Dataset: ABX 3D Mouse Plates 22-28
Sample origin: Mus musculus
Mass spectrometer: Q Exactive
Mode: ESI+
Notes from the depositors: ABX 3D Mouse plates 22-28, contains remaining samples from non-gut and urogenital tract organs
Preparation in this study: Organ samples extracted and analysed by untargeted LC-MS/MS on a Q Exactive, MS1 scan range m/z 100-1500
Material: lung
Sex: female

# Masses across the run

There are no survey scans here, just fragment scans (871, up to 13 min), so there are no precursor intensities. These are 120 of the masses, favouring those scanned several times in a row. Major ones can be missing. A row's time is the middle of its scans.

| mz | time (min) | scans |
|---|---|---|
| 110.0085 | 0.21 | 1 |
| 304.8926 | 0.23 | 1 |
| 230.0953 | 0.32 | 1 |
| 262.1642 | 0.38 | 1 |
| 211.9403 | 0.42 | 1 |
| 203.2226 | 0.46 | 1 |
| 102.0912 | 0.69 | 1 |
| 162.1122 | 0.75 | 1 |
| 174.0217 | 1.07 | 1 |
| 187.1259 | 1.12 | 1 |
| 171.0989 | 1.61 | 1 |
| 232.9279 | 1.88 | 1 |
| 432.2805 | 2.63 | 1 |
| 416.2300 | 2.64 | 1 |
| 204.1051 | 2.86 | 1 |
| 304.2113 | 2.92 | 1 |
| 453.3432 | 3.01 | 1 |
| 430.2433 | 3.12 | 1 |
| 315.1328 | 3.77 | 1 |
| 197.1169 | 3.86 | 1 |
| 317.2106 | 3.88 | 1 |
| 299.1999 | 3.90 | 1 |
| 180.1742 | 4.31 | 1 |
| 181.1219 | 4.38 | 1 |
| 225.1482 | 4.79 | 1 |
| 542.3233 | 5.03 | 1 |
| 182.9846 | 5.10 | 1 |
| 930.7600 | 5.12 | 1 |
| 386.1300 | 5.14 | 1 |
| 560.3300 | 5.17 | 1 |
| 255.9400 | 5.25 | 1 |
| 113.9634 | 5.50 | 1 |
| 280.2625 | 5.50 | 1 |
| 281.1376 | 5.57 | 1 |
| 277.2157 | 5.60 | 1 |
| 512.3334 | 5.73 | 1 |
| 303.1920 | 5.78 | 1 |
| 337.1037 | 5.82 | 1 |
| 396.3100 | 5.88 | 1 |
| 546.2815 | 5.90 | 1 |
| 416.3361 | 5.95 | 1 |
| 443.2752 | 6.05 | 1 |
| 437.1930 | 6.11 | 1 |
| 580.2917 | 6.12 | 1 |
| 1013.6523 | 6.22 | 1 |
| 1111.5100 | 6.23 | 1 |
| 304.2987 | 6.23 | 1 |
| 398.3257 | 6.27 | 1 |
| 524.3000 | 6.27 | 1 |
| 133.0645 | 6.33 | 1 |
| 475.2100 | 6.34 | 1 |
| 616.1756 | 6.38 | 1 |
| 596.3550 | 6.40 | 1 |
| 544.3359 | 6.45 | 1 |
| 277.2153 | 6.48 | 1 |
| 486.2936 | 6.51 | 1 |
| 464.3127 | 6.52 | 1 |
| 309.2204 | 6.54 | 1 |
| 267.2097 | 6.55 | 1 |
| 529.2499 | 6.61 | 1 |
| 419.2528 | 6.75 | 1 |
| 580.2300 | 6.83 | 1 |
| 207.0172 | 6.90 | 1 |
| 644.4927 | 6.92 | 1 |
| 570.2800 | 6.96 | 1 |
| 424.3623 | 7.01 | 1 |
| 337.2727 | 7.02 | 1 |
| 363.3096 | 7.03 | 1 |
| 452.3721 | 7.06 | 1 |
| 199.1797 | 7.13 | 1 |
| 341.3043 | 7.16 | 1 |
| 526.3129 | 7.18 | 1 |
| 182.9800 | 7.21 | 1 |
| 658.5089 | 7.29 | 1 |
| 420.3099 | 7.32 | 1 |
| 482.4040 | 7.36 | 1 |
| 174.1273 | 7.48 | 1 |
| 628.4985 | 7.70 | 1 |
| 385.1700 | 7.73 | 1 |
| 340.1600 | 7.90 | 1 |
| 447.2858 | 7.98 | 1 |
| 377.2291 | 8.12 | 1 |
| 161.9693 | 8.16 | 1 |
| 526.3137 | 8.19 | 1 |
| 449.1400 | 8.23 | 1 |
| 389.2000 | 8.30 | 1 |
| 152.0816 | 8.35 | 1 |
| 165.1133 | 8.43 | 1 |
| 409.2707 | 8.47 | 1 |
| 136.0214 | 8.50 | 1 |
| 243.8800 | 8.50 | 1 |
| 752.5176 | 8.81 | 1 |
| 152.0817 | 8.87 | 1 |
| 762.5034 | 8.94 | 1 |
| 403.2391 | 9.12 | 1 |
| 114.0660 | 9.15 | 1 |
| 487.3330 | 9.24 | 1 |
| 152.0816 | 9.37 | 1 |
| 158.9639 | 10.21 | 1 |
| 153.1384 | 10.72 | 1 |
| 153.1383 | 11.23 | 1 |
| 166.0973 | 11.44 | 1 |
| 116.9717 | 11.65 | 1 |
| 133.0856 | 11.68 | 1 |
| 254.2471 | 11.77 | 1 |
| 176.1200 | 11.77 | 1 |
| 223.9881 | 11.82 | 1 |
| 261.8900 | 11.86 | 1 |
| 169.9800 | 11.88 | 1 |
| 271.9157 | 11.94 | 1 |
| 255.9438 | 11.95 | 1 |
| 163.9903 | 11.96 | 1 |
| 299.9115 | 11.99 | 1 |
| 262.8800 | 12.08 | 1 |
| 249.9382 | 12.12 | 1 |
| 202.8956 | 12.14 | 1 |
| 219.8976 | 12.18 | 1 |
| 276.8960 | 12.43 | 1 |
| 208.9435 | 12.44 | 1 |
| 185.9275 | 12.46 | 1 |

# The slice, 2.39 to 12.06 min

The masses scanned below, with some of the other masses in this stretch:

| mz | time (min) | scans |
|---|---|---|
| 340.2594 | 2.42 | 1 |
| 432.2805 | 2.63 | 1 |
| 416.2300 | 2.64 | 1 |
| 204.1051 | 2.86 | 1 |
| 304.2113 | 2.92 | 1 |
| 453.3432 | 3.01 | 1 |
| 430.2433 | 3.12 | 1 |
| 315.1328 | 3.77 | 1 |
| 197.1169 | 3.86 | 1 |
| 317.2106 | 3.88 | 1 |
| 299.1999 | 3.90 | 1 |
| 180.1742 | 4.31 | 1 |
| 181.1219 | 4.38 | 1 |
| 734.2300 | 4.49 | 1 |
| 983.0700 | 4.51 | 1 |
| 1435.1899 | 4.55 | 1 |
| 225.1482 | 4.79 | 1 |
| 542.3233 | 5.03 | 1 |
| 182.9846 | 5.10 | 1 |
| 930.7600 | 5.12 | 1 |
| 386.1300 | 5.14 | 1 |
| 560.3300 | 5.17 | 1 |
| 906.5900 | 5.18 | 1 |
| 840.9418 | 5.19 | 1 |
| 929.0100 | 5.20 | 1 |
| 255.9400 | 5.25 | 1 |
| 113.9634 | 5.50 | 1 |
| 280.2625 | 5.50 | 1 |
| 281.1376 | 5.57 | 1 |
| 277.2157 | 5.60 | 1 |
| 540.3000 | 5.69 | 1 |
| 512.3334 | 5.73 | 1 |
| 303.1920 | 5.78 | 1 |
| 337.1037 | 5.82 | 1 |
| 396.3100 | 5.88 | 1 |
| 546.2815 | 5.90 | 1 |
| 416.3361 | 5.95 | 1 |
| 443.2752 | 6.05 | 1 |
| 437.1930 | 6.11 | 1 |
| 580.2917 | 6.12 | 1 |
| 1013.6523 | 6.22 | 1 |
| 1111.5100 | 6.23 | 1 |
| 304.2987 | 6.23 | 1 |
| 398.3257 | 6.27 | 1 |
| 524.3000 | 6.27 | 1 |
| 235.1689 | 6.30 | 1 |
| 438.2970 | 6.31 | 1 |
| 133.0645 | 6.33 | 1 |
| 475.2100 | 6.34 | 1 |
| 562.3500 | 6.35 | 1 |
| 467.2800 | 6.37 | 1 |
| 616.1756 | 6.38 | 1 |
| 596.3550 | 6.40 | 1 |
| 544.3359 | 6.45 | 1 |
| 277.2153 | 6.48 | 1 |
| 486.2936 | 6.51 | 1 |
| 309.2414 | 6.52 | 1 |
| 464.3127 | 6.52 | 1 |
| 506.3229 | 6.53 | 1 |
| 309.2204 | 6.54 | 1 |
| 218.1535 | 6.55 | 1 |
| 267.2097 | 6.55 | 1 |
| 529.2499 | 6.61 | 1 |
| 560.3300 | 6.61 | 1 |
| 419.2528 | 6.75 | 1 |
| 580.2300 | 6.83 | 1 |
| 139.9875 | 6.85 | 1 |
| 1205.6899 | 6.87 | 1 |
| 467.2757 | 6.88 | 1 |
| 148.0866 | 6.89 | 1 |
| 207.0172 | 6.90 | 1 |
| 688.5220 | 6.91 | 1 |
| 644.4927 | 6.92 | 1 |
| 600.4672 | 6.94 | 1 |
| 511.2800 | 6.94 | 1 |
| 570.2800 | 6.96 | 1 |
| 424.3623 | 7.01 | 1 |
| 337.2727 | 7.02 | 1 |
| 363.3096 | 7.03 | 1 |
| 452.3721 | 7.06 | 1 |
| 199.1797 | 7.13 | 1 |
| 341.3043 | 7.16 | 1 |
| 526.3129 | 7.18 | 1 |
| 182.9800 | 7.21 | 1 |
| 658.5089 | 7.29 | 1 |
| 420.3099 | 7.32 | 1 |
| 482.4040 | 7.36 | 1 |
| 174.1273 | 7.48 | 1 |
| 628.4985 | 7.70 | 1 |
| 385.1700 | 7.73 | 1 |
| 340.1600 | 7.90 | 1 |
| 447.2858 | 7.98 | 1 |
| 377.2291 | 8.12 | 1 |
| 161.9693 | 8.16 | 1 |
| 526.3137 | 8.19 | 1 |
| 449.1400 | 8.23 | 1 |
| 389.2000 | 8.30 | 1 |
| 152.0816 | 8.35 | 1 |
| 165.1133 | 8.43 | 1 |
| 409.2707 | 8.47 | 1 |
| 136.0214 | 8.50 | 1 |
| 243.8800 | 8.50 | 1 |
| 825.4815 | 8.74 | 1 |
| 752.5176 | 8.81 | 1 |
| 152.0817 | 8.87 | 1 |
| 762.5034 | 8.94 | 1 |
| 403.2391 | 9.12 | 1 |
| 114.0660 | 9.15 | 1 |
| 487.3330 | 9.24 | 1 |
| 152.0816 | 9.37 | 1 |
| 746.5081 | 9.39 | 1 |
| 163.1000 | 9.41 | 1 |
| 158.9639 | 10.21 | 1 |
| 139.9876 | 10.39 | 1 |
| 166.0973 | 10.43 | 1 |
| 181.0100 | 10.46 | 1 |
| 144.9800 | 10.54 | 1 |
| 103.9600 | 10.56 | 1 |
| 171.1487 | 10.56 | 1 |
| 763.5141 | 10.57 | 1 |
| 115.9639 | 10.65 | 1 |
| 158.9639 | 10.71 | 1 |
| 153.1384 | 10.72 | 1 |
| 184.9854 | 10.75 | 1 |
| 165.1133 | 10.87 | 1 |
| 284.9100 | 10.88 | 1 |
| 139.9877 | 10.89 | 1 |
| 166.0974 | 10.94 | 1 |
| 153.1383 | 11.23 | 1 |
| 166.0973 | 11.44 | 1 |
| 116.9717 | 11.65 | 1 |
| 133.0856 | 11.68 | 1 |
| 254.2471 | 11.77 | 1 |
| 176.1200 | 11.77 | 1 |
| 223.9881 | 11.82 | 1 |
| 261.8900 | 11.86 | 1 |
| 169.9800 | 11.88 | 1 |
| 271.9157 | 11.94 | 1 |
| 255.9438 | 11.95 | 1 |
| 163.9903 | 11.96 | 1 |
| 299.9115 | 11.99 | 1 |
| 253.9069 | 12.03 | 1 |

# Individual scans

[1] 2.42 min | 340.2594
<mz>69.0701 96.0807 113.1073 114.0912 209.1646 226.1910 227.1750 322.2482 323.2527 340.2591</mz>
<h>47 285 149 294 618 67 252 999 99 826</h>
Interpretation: [M+H]+ of C18H33N3O3, probably O=C1CCCCCNC(=O)CCCCCNC(=O)CCCCCN1. Class: Lactams.
Fragment ions:
69.0701 C5H9+
96.0807 C6H10N+
113.1073 C6H13N2+
114.0912 C6H12NO+
209.1646 C12H21N2O+
226.1910 C12H24N3O+
227.1750 C12H23N2O2+
322.2482 C18H32N3O2+ loss of H2O
340.2591 C18H34N3O3+ precursor
Ranked candidates for C18H33N3O3 [M+H]+:
O=C1CCCCCNC(=O)CCCCCNC(=O)CCCCCN1 (0.75)
other (0.25)

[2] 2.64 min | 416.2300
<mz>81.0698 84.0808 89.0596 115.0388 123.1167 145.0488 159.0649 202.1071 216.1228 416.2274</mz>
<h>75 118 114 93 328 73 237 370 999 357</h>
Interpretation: Small ions: 159.0649 C7H11O4+, 123.1167 C9H15+, 115.0388 C5H7O3+, 89.0596 C4H9O2+, 84.0808 C5H10N+, 81.0698 C6H9+. Candidate ion formulas, none certain: C17H38NO8S+ 0.13. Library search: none.

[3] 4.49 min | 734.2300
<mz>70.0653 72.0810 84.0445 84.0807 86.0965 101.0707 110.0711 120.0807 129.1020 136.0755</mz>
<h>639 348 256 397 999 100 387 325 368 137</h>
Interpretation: Small ions: 136.0755 C8H10NO+, 129.1020 C6H13N2O+, 120.0807 C8H10N+, 110.0711 C5H8N3+, 101.0707 C4H9N2O+, 86.0965 C5H12N+, 84.0807 C5H10N+, 84.0445 C4H6NO+, 72.0810 C4H10N+, 70.0653 C4H8N+. Candidate ion formulas, none certain: C38H37N3NaO11+ 0.11. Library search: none.

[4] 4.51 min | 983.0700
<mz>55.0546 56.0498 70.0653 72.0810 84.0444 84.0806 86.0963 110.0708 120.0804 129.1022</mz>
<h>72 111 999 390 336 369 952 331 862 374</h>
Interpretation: Small ions: 129.1022 C6H13N2O+, 120.0804 C8H10N+, 110.0708 C5H8N3+, 86.0963 C5H12N+, 84.0806 C5H10N+, 84.0444 C4H6NO+, 72.0810 C4H10N+, 70.0653 C4H8N+, 56.0498 C3H6N+, 55.0546 C4H7+. No confident formula. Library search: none.

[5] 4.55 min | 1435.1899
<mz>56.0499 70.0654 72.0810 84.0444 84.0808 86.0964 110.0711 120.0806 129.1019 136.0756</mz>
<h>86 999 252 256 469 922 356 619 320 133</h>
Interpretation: Small ions: 136.0756 C8H10NO+, 129.1019 C6H13N2O+, 120.0806 C8H10N+, 110.0711 C5H8N3+, 86.0964 C5H12N+, 84.0808 C5H10N+, 84.0444 C4H6NO+, 72.0810 C4H10N+, 70.0654 C4H8N+, 56.0499 C3H6N+. No confident formula. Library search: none.

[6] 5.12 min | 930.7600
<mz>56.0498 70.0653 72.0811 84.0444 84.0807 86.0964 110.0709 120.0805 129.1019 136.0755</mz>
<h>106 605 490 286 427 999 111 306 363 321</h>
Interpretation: Small ions: 136.0755 C8H10NO+, 129.1019 C6H13N2O+, 120.0805 C8H10N+, 110.0709 C5H8N3+, 86.0964 C5H12N+, 84.0807 C5H10N+, 84.0444 C4H6NO+, 72.0811 C4H10N+, 70.0653 C4H8N+, 56.0498 C3H6N+. No confident formula. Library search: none.

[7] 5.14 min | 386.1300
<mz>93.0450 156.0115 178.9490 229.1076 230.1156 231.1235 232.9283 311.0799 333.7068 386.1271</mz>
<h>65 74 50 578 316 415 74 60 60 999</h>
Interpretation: Small ions: 93.0450 C5H5N2+. Candidate ion formulas, none certain: C14H20N5O8+ 0.29. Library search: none.

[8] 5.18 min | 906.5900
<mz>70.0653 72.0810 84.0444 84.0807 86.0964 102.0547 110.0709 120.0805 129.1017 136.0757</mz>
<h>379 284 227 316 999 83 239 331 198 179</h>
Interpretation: Small ions: 136.0757 C8H10NO+, 129.1017 C6H13N2O+, 120.0805 C8H10N+, 110.0709 C5H8N3+, 102.0547 C4H8NO2+, 86.0964 C5H12N+, 84.0807 C5H10N+, 84.0444 C4H6NO+, 72.0810 C4H10N+, 70.0653 C4H8N+. No confident formula. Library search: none.

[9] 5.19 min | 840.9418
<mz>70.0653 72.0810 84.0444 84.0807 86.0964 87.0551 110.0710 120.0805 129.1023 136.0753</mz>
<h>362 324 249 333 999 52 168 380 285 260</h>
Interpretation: Small ions: 136.0753 C8H10NO+, 129.1023 C6H13N2O+, 120.0805 C8H10N+, 110.0710 C5H8N3+, 87.0551 C3H7N2O+, 86.0964 C5H12N+, 84.0807 C5H10N+, 84.0444 C4H6NO+, 72.0810 C4H10N+, 70.0653 C4H8N+. No confident formula. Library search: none.

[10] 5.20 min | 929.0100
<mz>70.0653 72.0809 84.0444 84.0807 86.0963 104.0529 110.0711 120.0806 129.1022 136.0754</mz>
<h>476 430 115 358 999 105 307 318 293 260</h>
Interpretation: Small ions: 136.0754 C8H10NO+, 129.1022 C6H13N2O+, 120.0806 C8H10N+, 110.0711 C5H8N3+, 86.0963 C5H12N+, 84.0807 C5H10N+, 84.0444 C4H6NO+, 72.0809 C4H10N+, 70.0653 C4H8N+. No confident formula. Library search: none.

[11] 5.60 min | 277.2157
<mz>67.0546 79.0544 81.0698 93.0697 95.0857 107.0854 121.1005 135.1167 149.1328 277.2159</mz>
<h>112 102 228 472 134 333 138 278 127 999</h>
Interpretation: Likely the lipid FA 18:3;O (C18H30O3, [M+H-H2O]+).
Fragment ions:
67.0546 C5H7+
79.0544 C6H7+
81.0698 C6H9+
93.0697 C7H9+
95.0857 C7H11+
107.0854 C8H11+
121.1005 C9H13+
135.1167 C10H15+
149.1328 C11H17+
277.2159 C18H29O2+ precursor

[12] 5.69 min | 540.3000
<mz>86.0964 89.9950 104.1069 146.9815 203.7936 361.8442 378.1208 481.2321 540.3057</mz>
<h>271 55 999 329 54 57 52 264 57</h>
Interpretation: Small ions: 104.1069 C5H14NO+, 86.0964 C5H12N+. No confident formula. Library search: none.

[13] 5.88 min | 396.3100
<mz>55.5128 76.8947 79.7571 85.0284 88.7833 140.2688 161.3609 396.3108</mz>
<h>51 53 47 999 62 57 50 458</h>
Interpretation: Ion formula C23H42NO4+; adduct and structure open. Class: Fatty Acyls. This scan alone may not settle the call.
Fragment ions:
85.0284 C4H5O2+
396.3108 C23H42NO4+ precursor

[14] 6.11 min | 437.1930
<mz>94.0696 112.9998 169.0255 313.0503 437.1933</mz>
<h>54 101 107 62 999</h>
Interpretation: Best ion formula, uncertain: C24H30NaO6+.
Fragment ions:
169.0255 C9H6NaO2+
437.1933 C24H30NaO6+ precursor
Ranked candidates for C24H30O6 [M+Na]+:
Eplerenone, COC(=O)C1CC2=CC(=O)CCC2(C)C23OC2CC2(C)C(CCC24CCC(=O)O4)C13 (0.27)
other (0.73)

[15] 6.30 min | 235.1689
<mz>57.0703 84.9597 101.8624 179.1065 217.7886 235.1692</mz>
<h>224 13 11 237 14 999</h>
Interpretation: Likely formula C15H22O2 ([M+H]+, ion C15H23O2+).
Fragment ions:
57.0703 C4H9+
179.1065 C11H15O2+ loss of C4H8
235.1692 C15H23O2+ precursor
Ranked candidates for C15H22O2 [M+H]+:
3,5-Ditert-butyl-4-hydroxybenzaldehyde, CC(C)(C)c1cc(C=O)cc(C(C)(C)C)c1O (0.44)
3,5-Di-tert-butylsalicylaldehyde, CC(C)(C)c1cc(C=O)c(O)c(C(C)(C)C)c1 (0.08)
other (0.48)

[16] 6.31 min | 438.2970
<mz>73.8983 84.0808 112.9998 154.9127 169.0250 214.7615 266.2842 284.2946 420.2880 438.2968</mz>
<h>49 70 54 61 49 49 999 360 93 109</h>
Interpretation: Likely the lipid LPE O-16:1 (C21H44NO6P, [M+H]+).
Fragment ions:
84.0808 C5H10N+
112.9998 CH6O4P+
169.0250 C4H10O5P+
266.2842 C18H36N+
284.2946 C18H38NO+
420.2880 C21H43NO5P+ loss of H2O
438.2968 C21H45NO6P+ precursor

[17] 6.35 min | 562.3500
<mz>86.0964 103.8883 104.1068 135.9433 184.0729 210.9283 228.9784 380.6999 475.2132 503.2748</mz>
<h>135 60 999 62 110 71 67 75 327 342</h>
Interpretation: Likely the lipid PC 20:2 (C28H52NO8P, [M+H]+). This scan alone may not settle the call.
Fragment ions:
86.0964 C5H12N+
104.1068 C5H14NO+
184.0729 C5H15NO4P+
503.2748 C25H44O8P+ loss of C3H9N

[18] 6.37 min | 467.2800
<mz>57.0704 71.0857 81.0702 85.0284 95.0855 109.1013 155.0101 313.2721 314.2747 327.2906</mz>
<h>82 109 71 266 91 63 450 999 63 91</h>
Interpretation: Small ions: 109.1013 C8H13+, 95.0855 C7H11+, 85.0284 C4H5O2+, 81.0702 C6H9+, 71.0857 C5H11+. No confident formula. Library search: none.

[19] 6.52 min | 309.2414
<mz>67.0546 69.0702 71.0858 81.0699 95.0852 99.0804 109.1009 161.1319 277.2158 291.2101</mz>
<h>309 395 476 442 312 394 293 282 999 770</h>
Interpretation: Ion formula C19H33O3+; adduct and structure open.
Fragment ions:
67.0546 C5H7+
69.0702 C5H9+
71.0858 C5H11+
81.0699 C6H9+
95.0852 C7H11+
99.0804 C6H11O+
109.1009 C8H13+
161.1319 C12H17+
277.2158 C18H29O2+ loss of CH4O

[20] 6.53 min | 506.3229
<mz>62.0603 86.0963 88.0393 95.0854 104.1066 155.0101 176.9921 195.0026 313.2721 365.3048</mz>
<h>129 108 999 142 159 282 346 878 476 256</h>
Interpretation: [M+H]+ of LPE 20:2, C25H48NO7P.
Fragment ions:
62.0603 C2H8NO+
86.0963 C5H12N+
88.0393 C3H6NO2+
95.0854 C7H11+
104.1066 C5H14NO+
155.0101 C3H8O5P+
365.3048 C23H41O3+

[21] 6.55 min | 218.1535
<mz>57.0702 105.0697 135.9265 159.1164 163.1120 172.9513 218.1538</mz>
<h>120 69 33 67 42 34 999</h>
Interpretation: Ion formula C14H20NO+; adduct and structure open.
Fragment ions:
57.0702 C4H9+
105.0697 C8H9+
159.1164 C12H15+ loss of C2H5NO
163.1120 C11H15O+ loss of C3H5N
218.1538 C14H20NO+ precursor

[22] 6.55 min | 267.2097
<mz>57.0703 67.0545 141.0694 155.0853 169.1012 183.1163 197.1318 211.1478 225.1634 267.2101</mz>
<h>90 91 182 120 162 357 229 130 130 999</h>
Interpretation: Ion formula C20H27+; adduct and structure open.
Fragment ions:
57.0703 C4H9+
67.0545 C5H7+
141.0694 C11H9+
155.0853 C12H11+
169.1012 C13H13+ loss of C7H14
183.1163 C14H15+ loss of C6H12
197.1318 C15H17+ loss of C5H10
211.1478 C16H19+ loss of C4H8
225.1634 C17H21+ loss of C3H6
267.2101 C20H27+ precursor
Ranked candidates for C20H28O [M+H-H2O]+:
Dehydroabietal, CC(C)c1ccc2c(c1)CCC1C(C)(C=O)CCCC21C (0.22)
other (0.78)

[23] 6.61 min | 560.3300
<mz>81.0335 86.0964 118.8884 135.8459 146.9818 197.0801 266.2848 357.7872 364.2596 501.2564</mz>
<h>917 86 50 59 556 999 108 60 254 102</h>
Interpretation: Mass differences fit C3H9N to 501.2564. Small ions: 86.0964 C5H12N+, 81.0335 C5H5O+. No confident formula. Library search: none.

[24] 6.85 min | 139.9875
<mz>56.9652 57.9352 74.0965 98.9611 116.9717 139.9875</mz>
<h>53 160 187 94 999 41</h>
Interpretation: Likely inorganic or metal-containing ion.

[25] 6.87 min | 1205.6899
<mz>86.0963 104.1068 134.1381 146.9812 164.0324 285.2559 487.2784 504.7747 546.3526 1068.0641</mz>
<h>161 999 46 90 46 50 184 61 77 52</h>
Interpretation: Small ions: 104.1068 C5H14NO+, 86.0963 C5H12N+. No confident formula. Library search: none.

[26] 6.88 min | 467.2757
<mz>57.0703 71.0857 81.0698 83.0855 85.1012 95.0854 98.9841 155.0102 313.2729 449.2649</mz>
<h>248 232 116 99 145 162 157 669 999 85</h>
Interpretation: Best ion formula, uncertain: C22H44O8P+. Class: Glycerophospholipids.
Fragment ions:
57.0703 C4H9+
71.0857 C5H11+
81.0698 C6H9+
83.0855 C6H11+
85.1012 C6H13+
95.0854 C7H11+
98.9841 H4O4P+
155.0102 C3H8O5P+
313.2729 C19H37O3+
449.2649 C22H42O7P+ loss of H2O

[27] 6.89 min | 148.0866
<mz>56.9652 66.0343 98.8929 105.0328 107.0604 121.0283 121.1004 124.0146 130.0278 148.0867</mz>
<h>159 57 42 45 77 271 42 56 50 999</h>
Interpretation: Ion formula C8H10N3+; adduct and structure open. This scan alone may not settle the call.

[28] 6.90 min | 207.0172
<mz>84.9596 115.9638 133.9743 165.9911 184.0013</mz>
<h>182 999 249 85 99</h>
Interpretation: Likely inorganic or metal-containing ion.

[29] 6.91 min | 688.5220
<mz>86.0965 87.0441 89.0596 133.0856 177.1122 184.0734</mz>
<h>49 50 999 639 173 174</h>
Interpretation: [M+NH4]+ of C34H70O12; a weak lead is CCCCCCCCCCCCOCCOCCOCCOCCOCCOCCOCCOCCOCCOCCOCCO or something close to it.
Fragment ions:
87.0441 C4H7O2+
89.0596 C4H9O2+
133.0856 C6H13O3+
177.1122 C8H17O4+

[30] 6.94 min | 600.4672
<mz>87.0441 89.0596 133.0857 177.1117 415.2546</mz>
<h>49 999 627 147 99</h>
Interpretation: [M+NH4]+ of C30H62O10; probably Polidocanol, CCCCCCCCCCCCOCCOCCOCCOCCOCCOCCOCCOCCOCCO or a near isomer. Class: Organooxygen compounds.
Fragment ions:
87.0441 C4H7O2+
89.0596 C4H9O2+
133.0857 C6H13O3+
177.1117 C8H17O4+
415.2546 C18H39O10+

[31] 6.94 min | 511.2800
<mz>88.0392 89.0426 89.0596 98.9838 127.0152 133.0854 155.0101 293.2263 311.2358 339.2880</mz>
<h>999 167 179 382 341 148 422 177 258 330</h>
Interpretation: Best ion formula, uncertain: C27H44O7P+. This scan alone may not settle the call.
Fragment ions:
98.9838 H4O4P+
127.0152 C2H8O4P+
155.0101 C3H8O5P+
293.2263 C22H29+
311.2358 C22H31O+
339.2880 C21H39O3+
Ranked candidates for C27H43O7P [M+H]+:
CCC=CCC=CCC=CCC=CCC=CCC=CCCC(=O)OCC(O)COP(=O)(O)OCC (in silico) (0.13)
other (0.87)

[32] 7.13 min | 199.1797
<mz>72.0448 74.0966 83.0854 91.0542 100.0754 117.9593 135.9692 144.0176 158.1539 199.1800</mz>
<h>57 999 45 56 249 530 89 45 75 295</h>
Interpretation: Likely formula C11H22N2O ([M+H]+, ion C11H23N2O+). Class: Organic carbonic acids and derivatives.
Fragment ions:
72.0448 C3H6NO+
74.0966 C4H12N+
83.0854 C6H11+
91.0542 C7H7+
100.0754 C5H10NO+ loss of C6H13N
158.1539 C9H20NO+ loss of C2H3N
199.1800 C11H23N2O+ precursor
Ranked candidates for C11H22N2O [M+H]+:
3-cyclohexyl-1,1-diethylurea, CCN(CC)C(=O)NC1CCCCC1 (0.49)
other (0.51)

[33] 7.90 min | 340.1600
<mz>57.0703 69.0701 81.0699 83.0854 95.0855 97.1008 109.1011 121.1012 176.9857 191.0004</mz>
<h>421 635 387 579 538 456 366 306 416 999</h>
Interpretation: Small ions: 121.1012 C9H13+, 109.1011 C8H13+, 97.1008 C7H13+, 95.0855 C7H11+, 83.0854 C6H11+, 81.0699 C6H9+, 69.0701 C5H9+, 57.0703 C4H9+. No confident formula. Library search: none.

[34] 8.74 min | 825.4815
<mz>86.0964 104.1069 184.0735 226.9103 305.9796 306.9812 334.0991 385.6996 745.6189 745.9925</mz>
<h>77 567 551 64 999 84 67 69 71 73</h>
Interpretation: Small ions: 104.1069 C5H14NO+, 86.0964 C5H12N+. No confident formula. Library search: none.

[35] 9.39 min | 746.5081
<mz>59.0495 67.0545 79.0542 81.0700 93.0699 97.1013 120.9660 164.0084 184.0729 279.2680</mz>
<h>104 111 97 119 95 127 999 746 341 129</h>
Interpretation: Best ion formula, uncertain: C41H74NNaO7P+. Class: Glycerophospholipids. This scan alone may not settle the call.
Fragment ions:
59.0495 C3H7O+
67.0545 C5H7+
79.0542 C6H7+
81.0700 C6H9+
93.0699 C7H9+
97.1013 C7H13+
164.0084 C2H8NNaO4P+
279.2680 C19H35O+

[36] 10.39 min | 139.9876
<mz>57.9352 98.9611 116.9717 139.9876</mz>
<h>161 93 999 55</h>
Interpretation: Likely inorganic or metal-containing ion.

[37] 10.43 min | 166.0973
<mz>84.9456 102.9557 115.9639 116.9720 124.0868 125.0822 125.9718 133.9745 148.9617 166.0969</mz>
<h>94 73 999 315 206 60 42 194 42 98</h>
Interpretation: Ion formula C8H12N3O+; adduct and structure open. This scan alone may not settle the call. Some main peaks are unassigned, so the spectrum may be mixed.

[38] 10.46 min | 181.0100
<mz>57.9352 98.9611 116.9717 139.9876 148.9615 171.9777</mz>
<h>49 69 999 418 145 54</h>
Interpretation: Likely inorganic or metal-containing ion.

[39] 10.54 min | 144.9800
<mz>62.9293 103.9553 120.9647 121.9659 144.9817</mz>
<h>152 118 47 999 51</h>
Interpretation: Likely inorganic or metal-containing ion.

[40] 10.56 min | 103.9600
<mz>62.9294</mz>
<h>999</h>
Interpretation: Likely inorganic or metal-containing ion. This scan alone may not settle the call.

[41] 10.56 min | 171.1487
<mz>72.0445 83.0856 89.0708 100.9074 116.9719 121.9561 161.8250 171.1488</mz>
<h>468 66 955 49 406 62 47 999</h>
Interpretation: [M+H]+ of C9H18N2O; best candidate, uncertain: 3-Cyclohexyl-1,1-dimethylurea, CN(C)C(=O)NC1CCCCC1.
Fragment ions:
72.0445 C3H6NO+ loss of C6H13N
83.0856 C6H11+ loss of C3H8N2O
89.0708 C3H9N2O+ loss of C6H10
171.1488 C9H19N2O+ precursor
Ranked candidates for C9H18N2O [M+H]+:
3-Cyclohexyl-1,1-dimethylurea, CN(C)C(=O)NC1CCCCC1 (0.57)
other (0.43)

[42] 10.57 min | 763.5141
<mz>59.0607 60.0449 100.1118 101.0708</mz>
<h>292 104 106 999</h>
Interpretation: Small ions: 101.0708 C4H9N2O+, 100.1118 C6H14N+, 59.0607 C2H7N2+. No confident formula. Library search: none.

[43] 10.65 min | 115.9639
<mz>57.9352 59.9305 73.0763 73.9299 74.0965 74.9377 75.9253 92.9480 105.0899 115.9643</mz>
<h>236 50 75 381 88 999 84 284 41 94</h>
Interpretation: Likely inorganic or metal-containing ion.

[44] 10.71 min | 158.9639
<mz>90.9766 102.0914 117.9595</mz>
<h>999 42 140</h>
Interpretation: Likely salt cluster ion.

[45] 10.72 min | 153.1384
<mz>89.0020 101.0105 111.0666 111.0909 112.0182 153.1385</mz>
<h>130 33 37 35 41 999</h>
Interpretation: Best ion formula, uncertain: C9H17N2+. This scan alone may not settle the call.

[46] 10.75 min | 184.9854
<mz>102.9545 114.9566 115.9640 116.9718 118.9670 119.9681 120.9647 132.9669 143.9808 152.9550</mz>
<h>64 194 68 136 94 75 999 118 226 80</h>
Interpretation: Likely inorganic or metal-containing ion.

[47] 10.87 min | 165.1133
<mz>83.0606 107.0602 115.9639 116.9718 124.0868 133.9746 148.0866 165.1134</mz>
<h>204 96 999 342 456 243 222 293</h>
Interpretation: Ion formula C8H13N4+; adduct and structure open. This scan alone may not settle the call. Some main peaks are unassigned, so the spectrum may be mixed.

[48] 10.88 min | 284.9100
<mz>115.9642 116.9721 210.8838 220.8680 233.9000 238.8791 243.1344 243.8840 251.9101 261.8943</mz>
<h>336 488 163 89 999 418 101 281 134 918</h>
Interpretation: Likely inorganic or metal-containing ion.

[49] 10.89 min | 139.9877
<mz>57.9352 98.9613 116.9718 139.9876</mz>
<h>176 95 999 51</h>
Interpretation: Likely inorganic or metal-containing ion.

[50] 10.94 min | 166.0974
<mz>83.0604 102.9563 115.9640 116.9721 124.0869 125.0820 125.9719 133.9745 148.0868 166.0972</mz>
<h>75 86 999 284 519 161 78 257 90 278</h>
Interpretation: Best ion formula, uncertain: C8H12N3O+. This scan alone may not settle the call. Some main peaks are unassigned, so the spectrum may be mixed.

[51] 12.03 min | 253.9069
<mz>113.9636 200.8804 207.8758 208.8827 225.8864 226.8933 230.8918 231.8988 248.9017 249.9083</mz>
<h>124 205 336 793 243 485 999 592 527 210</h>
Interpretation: Likely inorganic or metal-containing ion.

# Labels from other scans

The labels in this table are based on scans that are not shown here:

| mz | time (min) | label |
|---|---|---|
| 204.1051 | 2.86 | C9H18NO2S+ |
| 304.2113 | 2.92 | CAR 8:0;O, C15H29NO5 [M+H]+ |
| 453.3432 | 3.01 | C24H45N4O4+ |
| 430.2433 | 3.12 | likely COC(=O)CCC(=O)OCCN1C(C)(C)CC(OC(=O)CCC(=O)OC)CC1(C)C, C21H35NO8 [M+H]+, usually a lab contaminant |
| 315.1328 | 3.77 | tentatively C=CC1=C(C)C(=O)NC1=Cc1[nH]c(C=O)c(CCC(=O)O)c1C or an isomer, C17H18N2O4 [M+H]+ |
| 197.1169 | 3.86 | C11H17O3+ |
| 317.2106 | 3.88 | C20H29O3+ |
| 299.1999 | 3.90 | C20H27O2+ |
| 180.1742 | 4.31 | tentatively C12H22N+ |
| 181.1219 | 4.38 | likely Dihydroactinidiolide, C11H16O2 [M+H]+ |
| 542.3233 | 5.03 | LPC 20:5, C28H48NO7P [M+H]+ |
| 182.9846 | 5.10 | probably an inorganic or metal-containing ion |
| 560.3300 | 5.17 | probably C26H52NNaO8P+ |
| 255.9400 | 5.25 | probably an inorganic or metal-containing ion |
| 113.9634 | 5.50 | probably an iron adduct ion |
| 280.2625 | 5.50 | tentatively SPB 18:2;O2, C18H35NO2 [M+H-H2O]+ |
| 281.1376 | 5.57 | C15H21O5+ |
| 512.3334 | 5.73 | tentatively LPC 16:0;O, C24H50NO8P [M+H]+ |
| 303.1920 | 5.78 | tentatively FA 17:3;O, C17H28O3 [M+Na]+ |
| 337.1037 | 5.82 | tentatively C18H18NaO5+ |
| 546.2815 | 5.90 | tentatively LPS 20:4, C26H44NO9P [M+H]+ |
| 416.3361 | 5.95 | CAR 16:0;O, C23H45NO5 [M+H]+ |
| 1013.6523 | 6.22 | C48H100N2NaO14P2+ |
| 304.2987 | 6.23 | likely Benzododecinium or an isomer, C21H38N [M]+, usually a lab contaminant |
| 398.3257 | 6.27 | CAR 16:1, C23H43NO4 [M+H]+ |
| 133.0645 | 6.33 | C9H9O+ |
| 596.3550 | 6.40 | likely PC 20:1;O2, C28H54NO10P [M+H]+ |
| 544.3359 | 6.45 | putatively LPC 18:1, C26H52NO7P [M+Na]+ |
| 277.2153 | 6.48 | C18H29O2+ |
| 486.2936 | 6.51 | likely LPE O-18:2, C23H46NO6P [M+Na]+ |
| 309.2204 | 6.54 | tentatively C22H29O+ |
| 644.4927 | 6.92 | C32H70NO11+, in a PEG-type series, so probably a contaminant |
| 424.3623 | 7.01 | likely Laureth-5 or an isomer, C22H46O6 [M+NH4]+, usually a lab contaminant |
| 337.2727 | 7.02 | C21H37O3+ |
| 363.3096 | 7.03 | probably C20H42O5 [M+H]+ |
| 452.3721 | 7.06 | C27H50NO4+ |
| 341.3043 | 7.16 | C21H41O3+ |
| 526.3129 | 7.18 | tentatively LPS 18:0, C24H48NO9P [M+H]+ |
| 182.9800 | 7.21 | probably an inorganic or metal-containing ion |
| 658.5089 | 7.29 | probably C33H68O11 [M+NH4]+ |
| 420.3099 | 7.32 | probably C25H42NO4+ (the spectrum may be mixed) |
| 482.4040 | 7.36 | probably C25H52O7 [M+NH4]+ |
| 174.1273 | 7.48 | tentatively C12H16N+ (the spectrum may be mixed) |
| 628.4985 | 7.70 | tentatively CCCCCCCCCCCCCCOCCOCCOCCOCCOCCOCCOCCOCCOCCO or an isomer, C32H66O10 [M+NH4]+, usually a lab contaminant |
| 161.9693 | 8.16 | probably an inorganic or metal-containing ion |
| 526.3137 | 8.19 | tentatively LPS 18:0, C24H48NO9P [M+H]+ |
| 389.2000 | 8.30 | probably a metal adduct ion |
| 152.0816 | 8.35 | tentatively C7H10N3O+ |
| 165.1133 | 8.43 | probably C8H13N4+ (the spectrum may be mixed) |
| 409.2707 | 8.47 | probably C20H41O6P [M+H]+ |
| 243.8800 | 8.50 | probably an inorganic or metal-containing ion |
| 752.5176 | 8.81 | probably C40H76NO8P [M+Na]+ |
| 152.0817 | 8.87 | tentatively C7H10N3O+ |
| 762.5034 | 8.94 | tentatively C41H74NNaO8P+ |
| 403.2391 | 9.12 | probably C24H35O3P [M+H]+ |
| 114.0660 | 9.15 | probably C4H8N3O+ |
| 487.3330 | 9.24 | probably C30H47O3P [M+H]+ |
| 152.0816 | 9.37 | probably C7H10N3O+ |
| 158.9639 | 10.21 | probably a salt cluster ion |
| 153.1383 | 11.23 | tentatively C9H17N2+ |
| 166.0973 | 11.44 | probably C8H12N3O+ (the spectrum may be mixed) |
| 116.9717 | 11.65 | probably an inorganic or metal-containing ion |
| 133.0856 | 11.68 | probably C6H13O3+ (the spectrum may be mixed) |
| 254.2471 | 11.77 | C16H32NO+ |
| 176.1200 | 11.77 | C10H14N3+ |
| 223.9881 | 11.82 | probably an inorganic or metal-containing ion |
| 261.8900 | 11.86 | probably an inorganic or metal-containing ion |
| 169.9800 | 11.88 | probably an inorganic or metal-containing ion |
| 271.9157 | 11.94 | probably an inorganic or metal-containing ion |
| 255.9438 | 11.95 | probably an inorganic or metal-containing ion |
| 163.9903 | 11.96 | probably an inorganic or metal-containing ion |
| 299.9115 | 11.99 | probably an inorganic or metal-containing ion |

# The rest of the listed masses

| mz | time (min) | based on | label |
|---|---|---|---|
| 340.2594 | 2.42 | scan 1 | likely O=C1CCCCCNC(=O)CCCCCNC(=O)CCCCCN1, C18H33N3O3 [M+H]+, usually a lab contaminant |
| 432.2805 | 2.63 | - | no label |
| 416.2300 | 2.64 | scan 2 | no label |
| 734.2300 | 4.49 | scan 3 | no label |
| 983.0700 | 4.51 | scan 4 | no label |
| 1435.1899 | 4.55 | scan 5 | no label |
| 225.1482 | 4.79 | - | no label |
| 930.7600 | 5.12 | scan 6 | no label |
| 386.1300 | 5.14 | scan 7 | no label |
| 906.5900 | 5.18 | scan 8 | no label |
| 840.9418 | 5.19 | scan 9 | no label |
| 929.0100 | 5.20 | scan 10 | no label |
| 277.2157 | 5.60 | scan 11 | likely FA 18:3;O, C18H30O3 [M+H-H2O]+ |
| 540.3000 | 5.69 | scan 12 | no label |
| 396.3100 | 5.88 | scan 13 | probably C23H42NO4+ |
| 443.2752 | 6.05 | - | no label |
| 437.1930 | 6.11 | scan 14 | tentatively C24H30NaO6+ |
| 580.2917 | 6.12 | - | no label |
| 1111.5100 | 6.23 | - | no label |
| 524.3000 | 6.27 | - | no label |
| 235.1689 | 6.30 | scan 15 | probably C15H22O2 [M+H]+ |
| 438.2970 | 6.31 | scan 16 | likely LPE O-16:1, C21H44NO6P [M+H]+ |
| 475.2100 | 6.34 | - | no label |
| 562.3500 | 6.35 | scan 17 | likely PC 20:2, C28H52NO8P [M+H]+ |
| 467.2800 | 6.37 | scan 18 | no label |
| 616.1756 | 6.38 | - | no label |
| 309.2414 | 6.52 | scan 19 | C19H33O3+ |
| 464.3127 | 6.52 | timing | probably [M+H]+ of the molecule that gives 486.2936 (likely LPE O-18:2) |
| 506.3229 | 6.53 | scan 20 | LPE 20:2, C25H48NO7P [M+H]+ |
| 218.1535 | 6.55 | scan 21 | C14H20NO+ |
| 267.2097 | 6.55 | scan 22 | C20H27+ |
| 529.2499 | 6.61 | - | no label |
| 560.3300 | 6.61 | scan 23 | no label |
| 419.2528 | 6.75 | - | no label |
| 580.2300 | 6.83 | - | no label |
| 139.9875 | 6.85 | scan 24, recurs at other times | probably an inorganic or metal-containing ion (perhaps background, or a peak's tail) |
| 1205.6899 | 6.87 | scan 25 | no label |
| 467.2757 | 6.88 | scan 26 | tentatively C22H44O8P+ |
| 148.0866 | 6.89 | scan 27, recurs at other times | probably C8H10N3+ (perhaps background, or a peak's tail) |
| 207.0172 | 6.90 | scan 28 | probably an inorganic or metal-containing ion |
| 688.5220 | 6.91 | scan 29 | tentatively CCCCCCCCCCCCOCCOCCOCCOCCOCCOCCOCCOCCOCCOCCOCCO or an isomer, C34H70O12 [M+NH4]+, usually a lab contaminant |
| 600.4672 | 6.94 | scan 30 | likely Polidocanol or an isomer, C30H62O10 [M+NH4]+, usually a lab contaminant |
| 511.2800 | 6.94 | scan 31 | tentatively C27H44O7P+ |
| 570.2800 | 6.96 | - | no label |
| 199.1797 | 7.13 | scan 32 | probably C11H22N2O [M+H]+ |
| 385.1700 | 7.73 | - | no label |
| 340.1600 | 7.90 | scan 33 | no label |
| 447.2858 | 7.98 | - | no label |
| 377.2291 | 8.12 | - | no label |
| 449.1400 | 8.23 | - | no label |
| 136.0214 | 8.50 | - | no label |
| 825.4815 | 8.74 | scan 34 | no label |
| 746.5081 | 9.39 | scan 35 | tentatively C41H74NNaO7P+ |
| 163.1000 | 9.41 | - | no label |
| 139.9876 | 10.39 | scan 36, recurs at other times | probably an inorganic or metal-containing ion (perhaps background, or a peak's tail) |
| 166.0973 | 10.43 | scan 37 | probably C8H12N3O+ (the spectrum may be mixed) |
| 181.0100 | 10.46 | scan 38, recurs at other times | probably an inorganic or metal-containing ion (perhaps background, or a peak's tail) |
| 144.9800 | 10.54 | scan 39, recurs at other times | probably an inorganic or metal-containing ion (perhaps background, or a peak's tail) |
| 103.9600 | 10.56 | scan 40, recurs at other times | probably an inorganic or metal-containing ion (perhaps background, or a peak's tail) |
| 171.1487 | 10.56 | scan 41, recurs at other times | tentatively 3-Cyclohexyl-1,1-dimethylurea, C9H18N2O [M+H]+ (perhaps background, or a peak's tail) |
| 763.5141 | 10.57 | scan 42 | no label |
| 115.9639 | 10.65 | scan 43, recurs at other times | probably an inorganic or metal-containing ion (perhaps background, or a peak's tail) |
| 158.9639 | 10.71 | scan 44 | probably a salt cluster ion |
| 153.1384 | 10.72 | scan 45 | tentatively C9H17N2+ |
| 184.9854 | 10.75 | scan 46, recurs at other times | probably an inorganic or metal-containing ion (perhaps background, or a peak's tail) |
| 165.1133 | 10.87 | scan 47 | probably C8H13N4+ (the spectrum may be mixed) |
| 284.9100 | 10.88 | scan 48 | probably an inorganic or metal-containing ion |
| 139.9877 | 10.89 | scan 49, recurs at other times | probably an inorganic or metal-containing ion (perhaps background, or a peak's tail) |
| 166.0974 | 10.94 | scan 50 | tentatively C8H12N3O+ (the spectrum may be mixed) |
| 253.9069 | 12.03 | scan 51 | probably an inorganic or metal-containing ion |

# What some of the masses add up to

- At 6.51 min, 2 masses probably come from one molecule, likely LPE O-18:2 (C23H46NO6P): 486.2936 [M+Na]+ and 464.3127 [M+H]+.